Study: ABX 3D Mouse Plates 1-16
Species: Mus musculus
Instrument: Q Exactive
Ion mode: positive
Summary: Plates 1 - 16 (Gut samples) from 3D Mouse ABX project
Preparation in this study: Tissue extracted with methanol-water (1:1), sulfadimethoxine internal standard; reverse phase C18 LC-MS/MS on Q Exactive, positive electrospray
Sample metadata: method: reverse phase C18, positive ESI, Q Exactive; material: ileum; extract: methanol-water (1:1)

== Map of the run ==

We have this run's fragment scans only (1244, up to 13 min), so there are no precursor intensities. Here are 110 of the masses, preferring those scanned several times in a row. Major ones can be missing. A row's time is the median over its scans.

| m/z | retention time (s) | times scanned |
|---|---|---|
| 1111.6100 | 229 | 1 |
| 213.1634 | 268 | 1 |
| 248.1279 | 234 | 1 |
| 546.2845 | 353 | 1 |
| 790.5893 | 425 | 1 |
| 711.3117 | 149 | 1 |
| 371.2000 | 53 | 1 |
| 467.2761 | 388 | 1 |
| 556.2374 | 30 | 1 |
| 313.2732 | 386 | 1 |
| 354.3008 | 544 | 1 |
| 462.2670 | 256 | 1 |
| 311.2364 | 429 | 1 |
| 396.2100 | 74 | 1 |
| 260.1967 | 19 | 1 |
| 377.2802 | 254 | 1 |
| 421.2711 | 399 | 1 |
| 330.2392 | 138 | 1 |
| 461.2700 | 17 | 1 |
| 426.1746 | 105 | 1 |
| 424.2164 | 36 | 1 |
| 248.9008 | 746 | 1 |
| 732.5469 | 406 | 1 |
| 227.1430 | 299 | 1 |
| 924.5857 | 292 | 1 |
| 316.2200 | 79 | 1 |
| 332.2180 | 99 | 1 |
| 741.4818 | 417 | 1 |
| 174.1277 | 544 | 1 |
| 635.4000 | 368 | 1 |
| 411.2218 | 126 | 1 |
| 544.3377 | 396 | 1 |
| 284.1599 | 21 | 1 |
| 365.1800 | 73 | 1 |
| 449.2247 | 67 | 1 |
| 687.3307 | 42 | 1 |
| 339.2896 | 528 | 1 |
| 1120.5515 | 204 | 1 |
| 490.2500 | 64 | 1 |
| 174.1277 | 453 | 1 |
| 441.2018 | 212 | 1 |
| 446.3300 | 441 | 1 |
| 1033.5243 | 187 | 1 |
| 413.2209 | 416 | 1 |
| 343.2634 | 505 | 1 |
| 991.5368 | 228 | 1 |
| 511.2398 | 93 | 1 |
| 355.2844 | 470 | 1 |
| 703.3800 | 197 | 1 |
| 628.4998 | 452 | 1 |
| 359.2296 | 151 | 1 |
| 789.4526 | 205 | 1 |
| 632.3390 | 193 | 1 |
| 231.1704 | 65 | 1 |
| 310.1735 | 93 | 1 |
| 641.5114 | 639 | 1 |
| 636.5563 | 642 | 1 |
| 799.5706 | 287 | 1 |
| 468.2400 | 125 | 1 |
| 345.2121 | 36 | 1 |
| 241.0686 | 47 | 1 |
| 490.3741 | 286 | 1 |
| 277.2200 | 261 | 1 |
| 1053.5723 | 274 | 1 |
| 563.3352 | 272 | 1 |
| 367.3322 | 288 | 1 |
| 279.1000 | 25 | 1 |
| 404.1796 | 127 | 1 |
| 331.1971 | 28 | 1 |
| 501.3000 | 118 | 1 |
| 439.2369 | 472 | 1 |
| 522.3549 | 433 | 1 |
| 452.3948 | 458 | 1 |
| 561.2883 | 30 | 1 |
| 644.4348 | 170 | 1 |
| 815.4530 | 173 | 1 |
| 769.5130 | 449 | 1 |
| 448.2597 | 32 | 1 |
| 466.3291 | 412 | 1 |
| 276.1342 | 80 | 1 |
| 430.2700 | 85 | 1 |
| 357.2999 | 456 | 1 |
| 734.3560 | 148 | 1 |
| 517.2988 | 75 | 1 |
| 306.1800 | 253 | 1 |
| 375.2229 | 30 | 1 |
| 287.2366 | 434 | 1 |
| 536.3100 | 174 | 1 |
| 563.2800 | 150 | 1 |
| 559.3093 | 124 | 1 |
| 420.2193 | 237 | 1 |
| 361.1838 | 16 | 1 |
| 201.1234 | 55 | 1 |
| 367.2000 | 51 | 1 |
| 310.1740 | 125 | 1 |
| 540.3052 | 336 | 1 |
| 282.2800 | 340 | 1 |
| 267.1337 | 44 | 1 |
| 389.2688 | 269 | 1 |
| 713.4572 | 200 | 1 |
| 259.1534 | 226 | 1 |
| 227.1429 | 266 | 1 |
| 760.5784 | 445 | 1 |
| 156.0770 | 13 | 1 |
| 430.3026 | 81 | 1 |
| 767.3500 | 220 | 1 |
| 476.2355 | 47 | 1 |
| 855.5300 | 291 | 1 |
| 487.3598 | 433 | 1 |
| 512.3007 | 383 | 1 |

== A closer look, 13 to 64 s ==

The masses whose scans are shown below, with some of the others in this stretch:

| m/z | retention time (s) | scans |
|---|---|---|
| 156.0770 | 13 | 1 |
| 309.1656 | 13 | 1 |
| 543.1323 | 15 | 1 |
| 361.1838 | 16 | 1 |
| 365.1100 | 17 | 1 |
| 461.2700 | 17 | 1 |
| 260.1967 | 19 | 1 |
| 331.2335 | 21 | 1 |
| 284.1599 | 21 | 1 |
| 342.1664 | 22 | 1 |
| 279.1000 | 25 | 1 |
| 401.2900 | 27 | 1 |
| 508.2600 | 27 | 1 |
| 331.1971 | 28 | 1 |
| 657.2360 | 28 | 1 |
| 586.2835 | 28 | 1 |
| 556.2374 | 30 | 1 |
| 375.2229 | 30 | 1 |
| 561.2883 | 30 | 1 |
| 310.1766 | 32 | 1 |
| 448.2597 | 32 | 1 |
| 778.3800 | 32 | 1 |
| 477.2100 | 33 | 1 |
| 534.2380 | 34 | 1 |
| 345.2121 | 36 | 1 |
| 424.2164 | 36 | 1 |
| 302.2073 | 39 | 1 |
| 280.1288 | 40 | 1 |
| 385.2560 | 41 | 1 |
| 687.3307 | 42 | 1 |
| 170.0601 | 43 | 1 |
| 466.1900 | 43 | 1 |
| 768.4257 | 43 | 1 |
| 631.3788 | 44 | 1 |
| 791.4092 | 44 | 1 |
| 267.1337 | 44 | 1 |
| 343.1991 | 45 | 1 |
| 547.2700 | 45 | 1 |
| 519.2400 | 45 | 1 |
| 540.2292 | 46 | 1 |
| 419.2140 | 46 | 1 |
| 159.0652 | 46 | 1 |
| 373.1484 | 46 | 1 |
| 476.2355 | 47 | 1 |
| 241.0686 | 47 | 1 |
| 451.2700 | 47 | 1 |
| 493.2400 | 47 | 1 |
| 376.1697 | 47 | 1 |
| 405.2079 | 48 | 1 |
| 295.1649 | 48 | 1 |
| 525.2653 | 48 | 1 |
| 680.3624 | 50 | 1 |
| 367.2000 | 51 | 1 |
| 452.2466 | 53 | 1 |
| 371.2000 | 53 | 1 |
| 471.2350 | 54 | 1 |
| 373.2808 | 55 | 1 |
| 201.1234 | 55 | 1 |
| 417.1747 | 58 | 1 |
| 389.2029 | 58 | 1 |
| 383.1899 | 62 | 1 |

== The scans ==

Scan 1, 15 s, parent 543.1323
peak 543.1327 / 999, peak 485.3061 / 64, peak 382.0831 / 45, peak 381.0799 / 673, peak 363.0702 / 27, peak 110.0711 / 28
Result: C21H28NaO15+; most likely C21H28O15 as [M+Na]+. No structure assigned. (p = 0.94).
Peak assignments: 543.1327: precursor | 381.0799: C15H18NaO10+ | 363.0702: C15H16NaO9+

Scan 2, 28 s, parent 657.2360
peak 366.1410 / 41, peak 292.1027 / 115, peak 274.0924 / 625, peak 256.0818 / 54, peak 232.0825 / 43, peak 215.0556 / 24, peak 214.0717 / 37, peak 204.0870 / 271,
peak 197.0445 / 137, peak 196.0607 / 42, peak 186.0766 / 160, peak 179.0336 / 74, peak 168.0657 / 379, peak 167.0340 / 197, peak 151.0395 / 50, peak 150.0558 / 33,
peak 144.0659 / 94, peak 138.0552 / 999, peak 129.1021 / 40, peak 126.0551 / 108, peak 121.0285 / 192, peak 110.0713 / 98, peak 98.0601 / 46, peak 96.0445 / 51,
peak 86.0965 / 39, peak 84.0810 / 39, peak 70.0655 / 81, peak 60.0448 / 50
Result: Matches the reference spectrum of 3'-SLN. Formula C25H42N2O19, ion [M+H-H2O]+, structure OC(=O)C1(OC2C(O)C(CO)OC(OC3C(CO)OC(O)C(NC(C)=O)C3O)C2O)CC(O)C(NC(C)=O)C(C(O)C(O)CO)O1. The spectrum does not separate it from 6'-SLN (CC(=O)NC1C(O)OC(CO)C(OC2OC(COC3(C(=O)O)CC(O)C(NC(C)=O)C(C(O)C(O)CO)O3)C(O)C(O)C2O)C1O). Compound class: Organic oxygen compounds / Organooxygen compounds.
Peak assignments: 292.1027: C11H18NO8+ | 274.0924: C11H16NO7+ | 256.0818: C11H14NO6+ | 232.0825: C9H14NO6+ | 215.0556: C9H11O6+ | 214.0717: C9H12NO5+ | 204.0870: C8H14NO5+ | 197.0445: C9H9O5+ | 196.0607: C9H10NO4+ | 186.0766: C8H12NO4+ | 179.0336: C9H7O4+ | 168.0657: C8H10NO3+ | 167.0340: C8H7O4+ | 151.0395: C8H7O3+ | 144.0659: C6H10NO3+ | 138.0552: C7H8NO2+ | 126.0551: C6H8NO2+ | 121.0285: C7H5O2+ | 98.0601: C5H8NO+ | 96.0445: C5H6NO+

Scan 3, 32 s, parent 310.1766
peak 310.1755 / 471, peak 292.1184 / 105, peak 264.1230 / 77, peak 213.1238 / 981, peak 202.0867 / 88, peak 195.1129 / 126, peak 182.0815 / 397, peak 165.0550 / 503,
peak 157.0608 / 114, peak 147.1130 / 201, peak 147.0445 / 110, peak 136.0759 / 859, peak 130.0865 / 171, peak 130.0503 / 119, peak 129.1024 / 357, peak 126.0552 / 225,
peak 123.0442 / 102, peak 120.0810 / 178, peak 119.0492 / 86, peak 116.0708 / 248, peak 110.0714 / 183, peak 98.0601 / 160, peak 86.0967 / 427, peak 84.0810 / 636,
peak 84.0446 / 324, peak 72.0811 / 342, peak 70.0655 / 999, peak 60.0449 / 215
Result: The ion is C15H24N3O4+. (p = 0.99). Class: Polypeptides. Possibly formed in the source.
Peak assignments: 310.1755: precursor | 264.1230: C14H18NO4+ (loss of CH6N2) | 213.1238: C10H17N2O3+ (loss of C5H7NO) | 202.0867: C12H12NO2+ | 195.1129: C10H15N2O2+ | 182.0815: C9H12NO3+ | 165.0550: C9H9O3+ | 157.0608: C6H9N2O3+ | 147.1130: C6H15N2O2+ | 147.0445: C9H7O2+ | 136.0759: C8H10NO+ | 130.0865: C6H12NO2+ | 130.0503: C5H8NO3+ | 126.0552: C6H8NO2+ | 123.0442: C7H7O2+ | 120.0810: C8H10N+ | 119.0492: C8H7O+ | 116.0708: C5H10NO2+ | 110.0714: C5H8N3+ | 98.0601: C5H8NO+ | 86.0967: C5H12N+ | 84.0810: C5H10N+ | 84.0446: C4H6NO+ | 72.0811: C4H10N+ | 70.0655: C4H8N+ | 60.0449: C2H6NO+

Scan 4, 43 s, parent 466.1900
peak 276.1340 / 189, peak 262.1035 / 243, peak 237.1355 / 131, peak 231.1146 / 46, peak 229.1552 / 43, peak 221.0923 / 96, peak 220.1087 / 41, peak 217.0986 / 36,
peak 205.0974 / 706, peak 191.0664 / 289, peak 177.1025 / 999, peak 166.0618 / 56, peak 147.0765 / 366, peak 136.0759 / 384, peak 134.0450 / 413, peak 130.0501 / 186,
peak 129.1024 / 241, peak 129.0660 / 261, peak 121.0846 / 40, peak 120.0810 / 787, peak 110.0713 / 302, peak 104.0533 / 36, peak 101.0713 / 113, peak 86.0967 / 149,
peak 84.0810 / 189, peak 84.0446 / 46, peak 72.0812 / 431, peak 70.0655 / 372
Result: By mass alone: 147.0765 C5H11N2O3+, 136.0759 C8H10NO+, 130.0501 C5H8NO3+, 129.0660 C5H9N2O2+, 120.0810 C8H10N+, 110.0713 C5H8N3+, 101.0713 C4H9N2O+, 86.0967 C5H12N+, 84.0810 C5H10N+, 72.0812 C4H10N+, 70.0655 C4H8N+. Formula: undetermined. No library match.

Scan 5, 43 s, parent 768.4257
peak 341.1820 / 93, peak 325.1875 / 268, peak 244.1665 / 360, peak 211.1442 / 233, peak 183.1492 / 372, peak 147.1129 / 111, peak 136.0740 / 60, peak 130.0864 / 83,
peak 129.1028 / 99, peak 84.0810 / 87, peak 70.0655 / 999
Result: The ion is C34H58N9O11+. (p = 0.93). Class: Polypeptides. This scan alone may not settle the call.
Peak assignments: 244.1665: C11H22N3O3+ | 211.1442: C11H19N2O2+ | 183.1492: C10H19N2O+ | 147.1129: C6H15N2O2+ | 130.0864: C6H12NO2+ | 84.0810: C5H10N+ | 70.0655: C4H8N+

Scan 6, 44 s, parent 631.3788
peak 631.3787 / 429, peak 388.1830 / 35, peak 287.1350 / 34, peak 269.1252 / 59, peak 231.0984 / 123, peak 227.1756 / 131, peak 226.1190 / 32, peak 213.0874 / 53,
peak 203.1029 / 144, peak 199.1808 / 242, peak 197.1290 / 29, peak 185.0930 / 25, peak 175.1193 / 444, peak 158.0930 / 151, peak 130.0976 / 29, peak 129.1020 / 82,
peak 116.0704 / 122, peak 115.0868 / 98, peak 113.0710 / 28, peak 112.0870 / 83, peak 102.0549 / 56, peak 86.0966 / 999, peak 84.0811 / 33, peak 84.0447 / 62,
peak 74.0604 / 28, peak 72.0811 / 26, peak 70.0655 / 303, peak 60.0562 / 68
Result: C27H51N8O9+; most likely C27H50N8O9 as [M+H]+. No structure assigned. (p = 0.87). Class: Polypeptides.
Peak assignments: 631.3787: precursor | 227.1756: C12H23N2O2+ | 213.0874: C9H13N2O4+ | 203.1029: C8H15N2O4+ | 199.1808: C11H23N2O+ | 175.1193: C6H15N4O2+ | 158.0930: C6H12N3O2+ | 116.0704: C5H10NO2+ | 115.0868: C5H11N2O+ | 112.0870: C5H10N3+ | 102.0549: C4H8NO2+ | 86.0966: C5H12N+ | 84.0447: C4H6NO+ | 70.0655: C4H8N+

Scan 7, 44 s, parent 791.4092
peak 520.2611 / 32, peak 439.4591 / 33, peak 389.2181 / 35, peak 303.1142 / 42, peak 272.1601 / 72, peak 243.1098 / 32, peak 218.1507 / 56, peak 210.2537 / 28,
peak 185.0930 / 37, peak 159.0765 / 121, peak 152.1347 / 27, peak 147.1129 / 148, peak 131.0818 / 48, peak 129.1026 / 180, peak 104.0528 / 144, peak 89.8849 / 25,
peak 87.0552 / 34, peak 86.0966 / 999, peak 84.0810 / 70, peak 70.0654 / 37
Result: By mass alone: 159.0765 C6H11N2O3+, 147.1129 C6H15N2O2+, 86.0966 C5H12N+, 84.0810 C5H10N+. Formula: undetermined. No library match.

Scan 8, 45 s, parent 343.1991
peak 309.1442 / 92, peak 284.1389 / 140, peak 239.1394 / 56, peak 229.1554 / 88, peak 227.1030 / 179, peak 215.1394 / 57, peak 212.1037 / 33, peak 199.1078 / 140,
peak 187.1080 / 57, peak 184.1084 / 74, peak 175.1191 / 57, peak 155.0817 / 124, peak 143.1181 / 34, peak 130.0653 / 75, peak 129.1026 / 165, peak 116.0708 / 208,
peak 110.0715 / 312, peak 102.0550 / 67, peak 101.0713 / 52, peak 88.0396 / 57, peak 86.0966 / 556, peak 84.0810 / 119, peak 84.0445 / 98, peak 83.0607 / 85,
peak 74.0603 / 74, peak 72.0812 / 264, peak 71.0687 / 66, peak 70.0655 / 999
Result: C15H27N4O5+; most likely C15H26N4O5 as [M+H]+. No structure assigned. This scan alone may not settle the call. (p = 0.85).
Peak assignments: 239.1394: C12H19N2O3+ | 229.1554: C11H21N2O3+ | 227.1030: C10H15N2O4+ | 215.1394: C10H19N2O3+ | 199.1078: C9H15N2O3+ | 187.1080: C8H15N2O3+ | 184.1084: C8H14N3O2+ | 175.1191: C6H15N4O2+ | 155.0817: C7H11N2O2+ | 130.0653: C9H8N+ | 116.0708: C5H10NO2+ | 110.0715: C5H8N3+ | 102.0550: C4H8NO2+ | 101.0713: C4H9N2O+ | 88.0396: C3H6NO2+ | 86.0966: C5H12N+ | 84.0810: C5H10N+ | 84.0445: C4H6NO+ | 83.0607: C4H7N2+ | 74.0603: C3H8NO+ | 72.0812: C4H10N+ | 70.0655: C4H8N+
Structure candidates for C15H26N4O5 [M+H]+, most likely first: Leu-Asn-Pro, CC(C)CC(N)C(=O)NC(CC(N)=O)C(=O)N1CCCC1C(=O)O: 0.15 | something else: 0.85

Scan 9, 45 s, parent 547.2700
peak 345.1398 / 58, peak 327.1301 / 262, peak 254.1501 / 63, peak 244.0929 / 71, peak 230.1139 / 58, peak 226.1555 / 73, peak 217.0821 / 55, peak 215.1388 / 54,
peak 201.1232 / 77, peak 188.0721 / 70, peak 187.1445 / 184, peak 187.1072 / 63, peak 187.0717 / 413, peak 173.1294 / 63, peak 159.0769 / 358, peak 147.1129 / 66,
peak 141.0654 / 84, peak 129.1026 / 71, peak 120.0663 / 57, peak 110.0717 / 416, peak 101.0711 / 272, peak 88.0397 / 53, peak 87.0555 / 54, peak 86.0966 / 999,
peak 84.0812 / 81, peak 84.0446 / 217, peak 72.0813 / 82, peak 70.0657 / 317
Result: C22H39N6O10+; most likely C22H38N6O10 as [M+H]+. No structure assigned. This scan alone may not settle the call. (p = 0.84).
Peak assignments: 345.1398: C13H21N4O7+ | 254.1501: C12H20N3O3+ | 244.0929: C9H14N3O5+ | 230.1139: C9H16N3O4+ | 226.1555: C11H20N3O2+ | 217.0821: C8H13N2O5+ | 215.1388: C10H19N2O3+ | 201.1232: C9H17N2O3+ | 187.1445: C9H19N2O2+ | 187.1072: C8H15N2O3+ | 187.0717: C7H11N2O4+ | 173.1294: C8H17N2O2+ | 159.0769: C6H11N2O3+ | 147.1129: C6H15N2O2+ | 141.0654: C6H9N2O2+ | 120.0663: C4H10NO3+ | 110.0717: C5H8N3+ | 101.0711: C4H9N2O+ | 88.0397: C3H6NO2+ | 87.0555: C3H7N2O+ | 86.0966: C5H12N+ | 84.0812: C5H10N+ | 84.0446: C4H6NO+ | 72.0813: C4H10N+ | 70.0657: C4H8N+

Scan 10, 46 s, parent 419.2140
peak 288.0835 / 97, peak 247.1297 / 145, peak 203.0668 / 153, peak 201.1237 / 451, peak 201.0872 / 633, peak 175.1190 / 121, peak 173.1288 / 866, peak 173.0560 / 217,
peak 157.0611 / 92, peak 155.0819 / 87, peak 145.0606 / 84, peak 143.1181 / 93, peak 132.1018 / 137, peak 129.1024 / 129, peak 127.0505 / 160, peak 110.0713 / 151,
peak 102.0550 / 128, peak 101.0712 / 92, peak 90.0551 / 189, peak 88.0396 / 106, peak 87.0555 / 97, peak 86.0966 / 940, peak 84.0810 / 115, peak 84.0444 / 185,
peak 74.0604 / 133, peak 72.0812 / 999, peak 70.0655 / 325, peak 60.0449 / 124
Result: C17H31N4O8+; most likely C17H30N4O8 as [M+H]+. No structure assigned. (p = 0.83).
Peak assignments: 288.0835: C10H14N3O7+ | 247.1297: C10H19N2O5+ | 203.0668: C7H11N2O5+ | 201.1237: C9H17N2O3+ | 201.0872: C8H13N2O4+ | 175.1190: C6H15N4O2+ | 173.1288: C8H17N2O2+ | 173.0560: C6H9N2O4+ | 157.0611: C6H9N2O3+ | 155.0819: C7H11N2O2+ | 145.0606: C5H9N2O3+ | 143.1181: C7H15N2O+ | 132.1018: C6H14NO2+ | 127.0505: C5H7N2O2+ | 110.0713: C5H8N3+ | 102.0550: C4H8NO2+ | 101.0712: C4H9N2O+ | 90.0551: C3H8NO2+ | 88.0396: C3H6NO2+ | 87.0555: C3H7N2O+ | 86.0966: C5H12N+ | 84.0810: C5H10N+ | 84.0444: C4H6NO+ | 74.0604: C3H8NO+ | 72.0812: C4H10N+ | 70.0655: C4H8N+ | 60.0449: C2H6NO+

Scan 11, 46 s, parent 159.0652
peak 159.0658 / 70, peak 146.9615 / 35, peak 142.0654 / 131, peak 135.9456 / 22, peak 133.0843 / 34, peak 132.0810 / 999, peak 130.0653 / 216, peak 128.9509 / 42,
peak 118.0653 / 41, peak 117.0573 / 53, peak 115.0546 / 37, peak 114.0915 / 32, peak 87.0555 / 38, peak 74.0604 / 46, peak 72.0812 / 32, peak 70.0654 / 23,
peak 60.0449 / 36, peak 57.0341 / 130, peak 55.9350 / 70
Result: Best ion formula, uncertain: C7H11O4+. This scan alone may not settle the call.

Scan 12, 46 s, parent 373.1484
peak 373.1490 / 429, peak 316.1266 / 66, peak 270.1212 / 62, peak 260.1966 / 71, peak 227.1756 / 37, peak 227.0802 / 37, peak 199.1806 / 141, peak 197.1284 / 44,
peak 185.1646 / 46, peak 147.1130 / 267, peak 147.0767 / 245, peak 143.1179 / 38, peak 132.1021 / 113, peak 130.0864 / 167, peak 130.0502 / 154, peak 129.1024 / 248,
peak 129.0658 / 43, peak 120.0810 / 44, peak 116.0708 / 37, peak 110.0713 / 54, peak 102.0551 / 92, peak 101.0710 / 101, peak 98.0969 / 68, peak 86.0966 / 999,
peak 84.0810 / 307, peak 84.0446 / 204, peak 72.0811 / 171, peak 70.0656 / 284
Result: C16H22N4NaO5+; most likely C16H22N4O5 as [M+Na]+. No structure assigned. This ion alone may not settle the call. (p = 0.73).
Peak assignments: 373.1490: precursor | 316.1266: C14H19N3NaO4+ (loss of C2H3NO) | 270.1212: C13H17N3NaO2+ | 197.1284: C10H17N2O2+ | 147.1130: C6H15N2O2+ | 147.0767: C5H11N2O3+ | 132.1021: C6H14NO2+ | 130.0864: C6H12NO2+ | 130.0502: C5H8NO3+ | 129.0658: C5H9N2O2+ | 120.0810: C8H10N+ | 110.0713: C5H8N3+ | 102.0551: C4H8NO2+ | 101.0710: C4H9N2O+ | 98.0969: C6H12N+ | 86.0966: C5H12N+ | 84.0810: C5H10N+ | 84.0446: C4H6NO+ | 72.0811: C4H10N+ | 70.0656: C4H8N+

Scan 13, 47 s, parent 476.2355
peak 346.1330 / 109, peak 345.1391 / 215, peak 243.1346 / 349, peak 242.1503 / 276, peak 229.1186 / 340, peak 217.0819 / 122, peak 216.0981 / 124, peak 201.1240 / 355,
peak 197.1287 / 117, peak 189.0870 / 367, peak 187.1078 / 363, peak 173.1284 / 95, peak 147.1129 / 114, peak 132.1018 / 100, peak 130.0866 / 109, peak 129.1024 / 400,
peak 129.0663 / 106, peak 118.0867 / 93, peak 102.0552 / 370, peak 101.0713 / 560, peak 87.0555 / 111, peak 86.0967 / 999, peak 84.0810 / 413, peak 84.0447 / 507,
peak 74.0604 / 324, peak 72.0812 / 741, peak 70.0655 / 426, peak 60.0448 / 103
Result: C19H34N5O9+; most likely C19H33N5O9 as [M+H]+. No structure assigned. This scan alone may not settle the call. (p = 0.83).
Peak assignments: 243.1346: C11H19N2O4+ | 242.1503: C11H20N3O3+ | 229.1186: C10H17N2O4+ | 217.0819: C8H13N2O5+ | 216.0981: C8H14N3O4+ | 201.1240: C9H17N2O3+ | 197.1287: C10H17N2O2+ | 189.0870: C7H13N2O4+ | 187.1078: C8H15N2O3+ | 173.1284: C8H17N2O2+ | 147.1129: C6H15N2O2+ | 132.1018: C6H14NO2+ | 130.0866: C6H12NO2+ | 129.0663: C5H9N2O2+ | 118.0867: C5H12NO2+ | 102.0552: C4H8NO2+ | 101.0713: C4H9N2O+ | 87.0555: C3H7N2O+ | 86.0967: C5H12N+ | 84.0810: C5H10N+ | 84.0447: C4H6NO+ | 74.0604: C3H8NO+ | 72.0812: C4H10N+ | 70.0655: C4H8N+ | 60.0448: C2H6NO+

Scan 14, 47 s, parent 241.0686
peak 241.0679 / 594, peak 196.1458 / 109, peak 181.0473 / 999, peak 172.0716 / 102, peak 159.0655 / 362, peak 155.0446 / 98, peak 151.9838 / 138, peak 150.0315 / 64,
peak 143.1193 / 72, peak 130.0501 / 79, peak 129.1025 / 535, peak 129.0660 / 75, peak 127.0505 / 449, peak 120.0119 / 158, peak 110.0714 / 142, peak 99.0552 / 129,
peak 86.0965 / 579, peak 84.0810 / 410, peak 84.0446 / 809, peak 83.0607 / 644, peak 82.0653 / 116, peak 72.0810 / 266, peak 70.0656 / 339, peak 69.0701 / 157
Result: Neutral losses: C2H4O2 to 181.0473. By mass alone: 172.0716 C6H10N3O3+, 130.0501 C5H8NO3+, 129.0660 C5H9N2O2+, 110.0714 C5H8N3+, 99.0552 C4H7N2O+, 84.0446 C4H6NO+, 83.0607 C4H7N2+, 82.0653 C5H8N+, 70.0656 C4H8N+, 69.0701 C5H9+. Formula: undetermined. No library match.

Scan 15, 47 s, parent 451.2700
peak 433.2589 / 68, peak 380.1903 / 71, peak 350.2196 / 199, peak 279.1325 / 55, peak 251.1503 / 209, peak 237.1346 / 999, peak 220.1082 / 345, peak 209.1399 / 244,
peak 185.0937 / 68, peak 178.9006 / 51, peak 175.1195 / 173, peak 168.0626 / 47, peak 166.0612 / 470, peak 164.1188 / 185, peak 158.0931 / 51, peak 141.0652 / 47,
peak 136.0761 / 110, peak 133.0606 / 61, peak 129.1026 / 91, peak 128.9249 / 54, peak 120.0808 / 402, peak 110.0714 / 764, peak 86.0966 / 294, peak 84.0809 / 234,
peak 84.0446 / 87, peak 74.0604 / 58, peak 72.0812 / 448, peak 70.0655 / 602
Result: Ranked ion formulas (unconfirmed): C26H35N4O3+ 0.67. The first would be C26H34N4O3 as [M+H]+. Assuming C26H35N4O3+: fragments: 433.2589 C26H33N4O2+, 251.1503 C12H19N4O2+, 237.1346 C11H17N4O2+, 220.1082 C11H14N3O2+, 209.1399 C10H17N4O+, 175.1195 C6H15N4O2+, 166.0612 C7H8N3O2+, 164.1188 C9H14N3+, 158.0931 C6H12N3O2+, 141.0652 C6H9N2O2+, 136.0761 C8H10NO+, 133.0606 C4H9N2O3+, 120.0808 C8H10N+, 110.0714 C5H8N3+, 86.0966 C5H12N+, 84.0809 C5H10N+, 84.0446 C4H6NO+, 74.0604 C3H8NO+, 72.0812 C4H10N+, 70.0655 C4H8N+. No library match.

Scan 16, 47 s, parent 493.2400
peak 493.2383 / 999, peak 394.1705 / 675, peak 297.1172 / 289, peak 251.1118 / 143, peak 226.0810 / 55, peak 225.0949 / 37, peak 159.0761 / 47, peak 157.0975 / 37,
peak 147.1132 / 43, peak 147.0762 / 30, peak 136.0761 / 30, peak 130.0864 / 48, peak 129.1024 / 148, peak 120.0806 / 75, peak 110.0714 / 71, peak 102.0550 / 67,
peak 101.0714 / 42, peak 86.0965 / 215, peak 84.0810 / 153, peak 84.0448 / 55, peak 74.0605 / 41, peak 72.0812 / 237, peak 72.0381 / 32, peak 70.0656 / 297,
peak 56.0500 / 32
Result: By mass alone: 159.0761 C6H11N2O3+, 157.0975 C7H13N2O2+, 147.1132 C6H15N2O2+, 130.0864 C6H12NO2+, 120.0806 C8H10N+, 110.0714 C5H8N3+, 102.0550 C4H8NO2+, 101.0714 C4H9N2O+, 86.0965 C5H12N+, 84.0810 C5H10N+, 84.0448 C4H6NO+, 74.0605 C3H8NO+, 72.0812 C4H10N+, 70.0656 C4H8N+. Formula: undetermined. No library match.

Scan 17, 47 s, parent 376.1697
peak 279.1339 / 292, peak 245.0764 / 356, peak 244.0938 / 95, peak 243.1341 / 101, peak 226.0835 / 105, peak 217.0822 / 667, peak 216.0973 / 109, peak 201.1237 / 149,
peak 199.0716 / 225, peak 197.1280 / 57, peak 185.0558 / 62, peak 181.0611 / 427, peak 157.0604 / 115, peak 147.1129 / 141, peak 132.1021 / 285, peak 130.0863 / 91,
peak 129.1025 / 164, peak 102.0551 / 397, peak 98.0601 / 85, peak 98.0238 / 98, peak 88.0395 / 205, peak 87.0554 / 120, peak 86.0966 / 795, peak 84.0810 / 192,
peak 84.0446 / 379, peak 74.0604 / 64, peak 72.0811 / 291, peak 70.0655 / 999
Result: C15H26N3O8+; most likely C15H25N3O8 as [M+H]+. No structure assigned. (p = 0.96). Class: Polypeptides.
Peak assignments: 279.1339: C14H19N2O4+ | 245.0764: C9H13N2O6+ | 244.0938: C9H14N3O5+ | 243.1341: C11H19N2O4+ | 217.0822: C8H13N2O5+ | 216.0973: C8H14N3O4+ | 201.1237: C9H17N2O3+ | 199.0716: C8H11N2O4+ | 197.1280: C10H17N2O2+ | 185.0558: C7H9N2O4+ | 181.0611: C8H9N2O3+ | 157.0604: C6H9N2O3+ | 147.1129: C6H15N2O2+ | 132.1021: C6H14NO2+ | 130.0863: C6H12NO2+ | 102.0551: C4H8NO2+ | 98.0601: C5H8NO+ | 98.0238: C4H4NO2+ | 88.0395: C3H6NO2+ | 87.0554: C3H7N2O+ | 86.0966: C5H12N+ | 84.0810: C5H10N+ | 84.0446: C4H6NO+ | 74.0604: C3H8NO+ | 72.0811: C4H10N+ | 70.0655: C4H8N+
Structure candidates for C15H25N3O8 [M+H]+, most likely first: Asp-Glu-Ile, CCC(C)C(NC(=O)C(CCC(=O)O)NC(=O)C(N)CC(=O)O)C(=O)O: 0.12 | Asp-Glu-Leu, CC(C)CC(NC(=O)C(CCC(=O)O)NC(=O)C(N)CC(=O)O)C(=O)O: 0.10 | Glu-Asp-Leu, CC(C)CC(NC(=O)C(CC(=O)O)NC(=O)C(N)CCC(=O)O)C(=O)O: 0.03 | something else: 0.75

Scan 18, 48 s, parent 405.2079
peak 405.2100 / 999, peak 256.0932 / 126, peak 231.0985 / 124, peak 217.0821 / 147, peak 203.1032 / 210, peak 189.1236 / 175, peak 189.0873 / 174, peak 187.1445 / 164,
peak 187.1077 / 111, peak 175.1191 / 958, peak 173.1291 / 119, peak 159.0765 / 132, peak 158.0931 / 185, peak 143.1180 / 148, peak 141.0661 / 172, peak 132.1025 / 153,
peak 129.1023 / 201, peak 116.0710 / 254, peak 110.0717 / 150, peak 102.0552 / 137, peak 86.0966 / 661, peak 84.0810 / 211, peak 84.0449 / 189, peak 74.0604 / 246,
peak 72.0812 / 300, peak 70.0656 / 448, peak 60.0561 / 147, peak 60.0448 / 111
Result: C15H29N6O7+; most likely C15H28N6O7 as [M+H]+. No structure assigned. (p = 0.87). Class: Polypeptides.
Peak assignments: 405.2100: precursor | 256.0932: C10H14N3O5+ | 231.0985: C9H15N2O5+ | 217.0821: C8H13N2O5+ | 189.1236: C8H17N2O3+ | 189.0873: C7H13N2O4+ | 187.1445: C9H19N2O2+ | 187.1077: C8H15N2O3+ | 175.1191: C6H15N4O2+ | 173.1291: C8H17N2O2+ | 159.0765: C6H11N2O3+ | 158.0931: C6H12N3O2+ | 143.1180: C7H15N2O+ | 141.0661: C6H9N2O2+ | 132.1025: C6H14NO2+ | 116.0710: C5H10NO2+ | 110.0717: C5H8N3+ | 102.0552: C4H8NO2+ | 86.0966: C5H12N+ | 84.0810: C5H10N+ | 84.0449: C4H6NO+ | 74.0604: C3H8NO+ | 72.0812: C4H10N+ | 70.0656: C4H8N+ | 60.0448: C2H6NO+
Structure candidates for C15H28N6O7 [M+H]+, most likely first: Thr-Glu-Arg, CC(O)C(N)C(=O)NC(CCC(=O)O)C(=O)NC(CCCN=C(N)N)C(=O)O: 0.50 | something else: 0.50

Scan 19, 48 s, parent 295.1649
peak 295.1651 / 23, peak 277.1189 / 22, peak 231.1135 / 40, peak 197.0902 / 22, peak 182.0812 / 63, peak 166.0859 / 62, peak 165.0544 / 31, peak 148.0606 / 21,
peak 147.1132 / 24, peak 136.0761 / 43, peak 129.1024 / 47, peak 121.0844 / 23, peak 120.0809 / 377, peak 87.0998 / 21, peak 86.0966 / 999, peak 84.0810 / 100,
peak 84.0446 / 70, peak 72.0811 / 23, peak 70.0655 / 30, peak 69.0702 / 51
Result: [M+H]+ of C15H22N2O4; a weak lead is H-Leu-Tyr-OH, CC(C)CC(N)C(=O)NC(Cc1ccc(O)cc1)C(=O)O or something close to it. (p = 0.55). Class: Carboxylic acids and derivatives.
Peak assignments: 295.1651: precursor | 231.1135: C13H15N2O2+ | 182.0812: C9H12NO3+ | 166.0859: C9H12NO2+ | 136.0761: C8H10NO+ | 120.0809: C8H10N+ | 86.0966: C5H12N+ | 84.0810: C5H10N+ | 84.0446: C4H6NO+ | 69.0702: C5H9+

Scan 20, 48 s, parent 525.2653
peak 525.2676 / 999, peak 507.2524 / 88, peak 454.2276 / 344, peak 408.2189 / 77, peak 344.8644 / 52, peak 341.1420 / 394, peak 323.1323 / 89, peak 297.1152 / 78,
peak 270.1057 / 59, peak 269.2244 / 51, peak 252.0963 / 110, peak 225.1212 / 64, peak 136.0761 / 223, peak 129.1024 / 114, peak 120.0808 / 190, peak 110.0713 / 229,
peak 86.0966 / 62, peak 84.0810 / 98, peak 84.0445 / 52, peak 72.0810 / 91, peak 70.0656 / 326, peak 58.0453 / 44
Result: C21H38N6NaO8+; most likely C21H38N6O8 as [M+Na]+. No structure assigned. (p = 0.95).
Peak assignments: 525.2676: precursor | 507.2524: C21H36N6NaO7+ (loss of H2O) | 454.2276: C18H33N5NaO7+ (loss of C3H5NO) | 297.1152: C7H17N6O7+ | 252.0963: C9H15N3NaO4+ | 225.1212: C9H18N2NaO3+ | 136.0761: C8H10NO+ | 120.0808: C8H10N+ | 110.0713: C5H8N3+ | 86.0966: C5H12N+ | 84.0810: C5H10N+ | 84.0445: C4H6NO+ | 72.0810: C4H10N+ | 70.0656: C4H8N+

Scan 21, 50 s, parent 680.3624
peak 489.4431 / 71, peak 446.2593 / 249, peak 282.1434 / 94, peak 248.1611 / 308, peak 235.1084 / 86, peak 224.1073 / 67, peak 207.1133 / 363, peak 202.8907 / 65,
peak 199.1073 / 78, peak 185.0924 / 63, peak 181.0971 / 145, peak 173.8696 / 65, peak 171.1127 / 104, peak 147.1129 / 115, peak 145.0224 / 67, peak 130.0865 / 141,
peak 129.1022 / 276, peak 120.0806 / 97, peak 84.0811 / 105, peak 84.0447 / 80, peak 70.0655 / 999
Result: C31H50N7O10+; most likely C31H49N7O10 as [M+H]+. No structure assigned. (p = 0.95). Class: Polypeptides.
Peak assignments: 235.1084: C12H15N2O3+ | 224.1073: C15H14NO+ | 207.1133: C11H15N2O2+ | 199.1073: C9H15N2O3+ | 185.0924: C8H13N2O3+ | 181.0971: C9H13N2O2+ | 171.1127: C8H15N2O2+ | 147.1129: C6H15N2O2+ | 130.0865: C6H12NO2+ | 120.0806: C8H10N+ | 84.0811: C5H10N+ | 84.0447: C4H6NO+ | 70.0655: C4H8N+
Structure candidates for C31H49N7O10 [M+H]+, most likely first: CC(O)C(NC(=O)C(NC(=O)C1CCCN1C(=O)C(Cc1ccccc1)NC(=O)C(N)CO)C(C)O)C(=O)NC(CCCCN)C(=O)O (in silico): 0.19 | something else: 0.81

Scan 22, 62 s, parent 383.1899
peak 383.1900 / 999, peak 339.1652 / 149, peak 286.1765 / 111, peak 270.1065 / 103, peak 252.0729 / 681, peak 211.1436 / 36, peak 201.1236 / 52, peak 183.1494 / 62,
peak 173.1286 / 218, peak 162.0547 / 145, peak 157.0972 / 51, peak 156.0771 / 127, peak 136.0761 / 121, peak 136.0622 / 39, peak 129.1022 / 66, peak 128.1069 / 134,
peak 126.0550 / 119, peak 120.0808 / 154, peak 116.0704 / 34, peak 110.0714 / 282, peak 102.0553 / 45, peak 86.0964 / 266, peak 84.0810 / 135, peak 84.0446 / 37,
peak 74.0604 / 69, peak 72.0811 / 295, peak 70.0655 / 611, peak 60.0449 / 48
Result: C15H28N4NaO6+; most likely C15H28N4O6 as [M+Na]+. No structure assigned. This ion alone may not settle the call. (p = 0.93).
Peak assignments: 383.1900: precursor | 286.1765: C13H24N3O4+ (loss of C2H4NNaO2) | 270.1065: C9H17N3NaO5+ | 252.0729: C9H13N2NaO5+• | 211.1436: C11H19N2O2+ | 201.1236: C9H17N2O3+ | 183.1494: C10H19N2O+ | 173.1286: C8H17N2O2+ | 162.0547: C9H8NO2+ | 157.0972: C7H13N2O2+ | 156.0771: C6H10N3O2+ | 136.0761: C8H10NO+ | 128.1069: C7H14NO+ | 126.0550: C6H8NO2+ | 120.0808: C8H10N+ | 116.0704: C5H10NO2+ | 110.0714: C5H8N3+ | 102.0553: C4H8NO2+ | 86.0964: C5H12N+ | 84.0810: C5H10N+ | 84.0446: C4H6NO+ | 74.0604: C3H8NO+ | 72.0811: C4H10N+ | 70.0655: C4H8N+ | 60.0449: C2H6NO+

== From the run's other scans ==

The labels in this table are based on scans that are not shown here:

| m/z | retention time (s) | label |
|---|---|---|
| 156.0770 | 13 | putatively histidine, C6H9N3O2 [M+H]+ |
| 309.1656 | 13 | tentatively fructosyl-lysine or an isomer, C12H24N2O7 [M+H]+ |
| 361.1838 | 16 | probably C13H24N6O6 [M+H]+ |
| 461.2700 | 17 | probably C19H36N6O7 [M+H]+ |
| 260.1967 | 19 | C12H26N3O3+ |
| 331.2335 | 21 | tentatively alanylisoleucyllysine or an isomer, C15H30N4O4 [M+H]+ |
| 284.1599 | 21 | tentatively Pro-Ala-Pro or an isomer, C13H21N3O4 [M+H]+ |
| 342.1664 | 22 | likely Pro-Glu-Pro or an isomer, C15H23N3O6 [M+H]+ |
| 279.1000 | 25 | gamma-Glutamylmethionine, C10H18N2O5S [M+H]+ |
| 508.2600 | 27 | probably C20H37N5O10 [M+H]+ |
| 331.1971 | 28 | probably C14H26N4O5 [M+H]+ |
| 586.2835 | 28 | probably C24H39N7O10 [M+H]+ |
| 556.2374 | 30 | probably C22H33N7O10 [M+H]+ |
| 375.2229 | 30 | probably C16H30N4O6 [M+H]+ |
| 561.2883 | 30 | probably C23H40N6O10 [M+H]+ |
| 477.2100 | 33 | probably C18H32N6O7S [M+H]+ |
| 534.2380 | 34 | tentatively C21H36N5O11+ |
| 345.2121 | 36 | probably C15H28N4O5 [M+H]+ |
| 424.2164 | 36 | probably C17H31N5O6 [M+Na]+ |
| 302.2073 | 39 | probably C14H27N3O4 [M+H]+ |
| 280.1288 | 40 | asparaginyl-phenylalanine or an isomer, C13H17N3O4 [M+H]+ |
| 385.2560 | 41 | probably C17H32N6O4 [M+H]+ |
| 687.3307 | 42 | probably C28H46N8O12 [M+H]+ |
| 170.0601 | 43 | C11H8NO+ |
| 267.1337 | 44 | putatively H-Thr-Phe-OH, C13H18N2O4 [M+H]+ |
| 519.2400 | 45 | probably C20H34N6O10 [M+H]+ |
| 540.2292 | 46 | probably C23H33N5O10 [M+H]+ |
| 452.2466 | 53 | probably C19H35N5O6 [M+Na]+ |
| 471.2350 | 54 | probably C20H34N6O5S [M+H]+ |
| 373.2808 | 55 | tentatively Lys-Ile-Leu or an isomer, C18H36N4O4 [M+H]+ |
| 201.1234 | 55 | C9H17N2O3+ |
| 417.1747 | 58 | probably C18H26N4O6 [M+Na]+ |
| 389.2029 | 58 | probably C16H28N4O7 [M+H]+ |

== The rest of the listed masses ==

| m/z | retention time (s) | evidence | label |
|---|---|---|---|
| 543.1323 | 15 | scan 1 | probably C21H28O15 [M+Na]+ |
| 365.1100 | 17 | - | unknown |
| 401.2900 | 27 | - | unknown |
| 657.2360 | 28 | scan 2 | putatively 3'-SLN or an isomer, C25H42N2O19 [M+H-H2O]+ |
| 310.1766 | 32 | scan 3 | C15H24N3O4+ |
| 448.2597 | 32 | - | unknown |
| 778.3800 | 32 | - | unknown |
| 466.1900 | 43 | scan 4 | unknown |
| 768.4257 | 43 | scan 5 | probably C34H58N9O11+ |
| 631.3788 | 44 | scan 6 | probably C27H50N8O9 [M+H]+ |
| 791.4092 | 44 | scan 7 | unknown |
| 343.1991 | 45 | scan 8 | probably C15H26N4O5 [M+H]+ |
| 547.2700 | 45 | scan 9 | probably C22H38N6O10 [M+H]+ |
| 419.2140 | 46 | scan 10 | probably C17H30N4O8 [M+H]+ |
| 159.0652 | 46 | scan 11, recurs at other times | tentatively C7H11O4+ (perhaps background, or a peak's tail) |
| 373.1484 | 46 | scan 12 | probably C16H22N4O5 [M+Na]+ |
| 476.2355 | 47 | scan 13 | probably C19H33N5O9 [M+H]+ |
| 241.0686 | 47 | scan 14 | unknown |
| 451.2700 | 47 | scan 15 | unknown |
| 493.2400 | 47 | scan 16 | unknown |
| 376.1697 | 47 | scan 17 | probably C15H25N3O8 [M+H]+ |
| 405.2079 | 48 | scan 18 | probably C15H28N6O7 [M+H]+ |
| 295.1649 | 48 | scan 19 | tentatively H-Leu-Tyr-OH or an isomer, C15H22N2O4 [M+H]+ |
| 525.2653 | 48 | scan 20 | probably C21H38N6O8 [M+Na]+ |
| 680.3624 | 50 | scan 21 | probably C31H49N7O10 [M+H]+ |
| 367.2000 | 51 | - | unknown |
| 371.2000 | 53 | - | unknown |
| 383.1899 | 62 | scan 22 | probably C15H28N4O6 [M+Na]+ |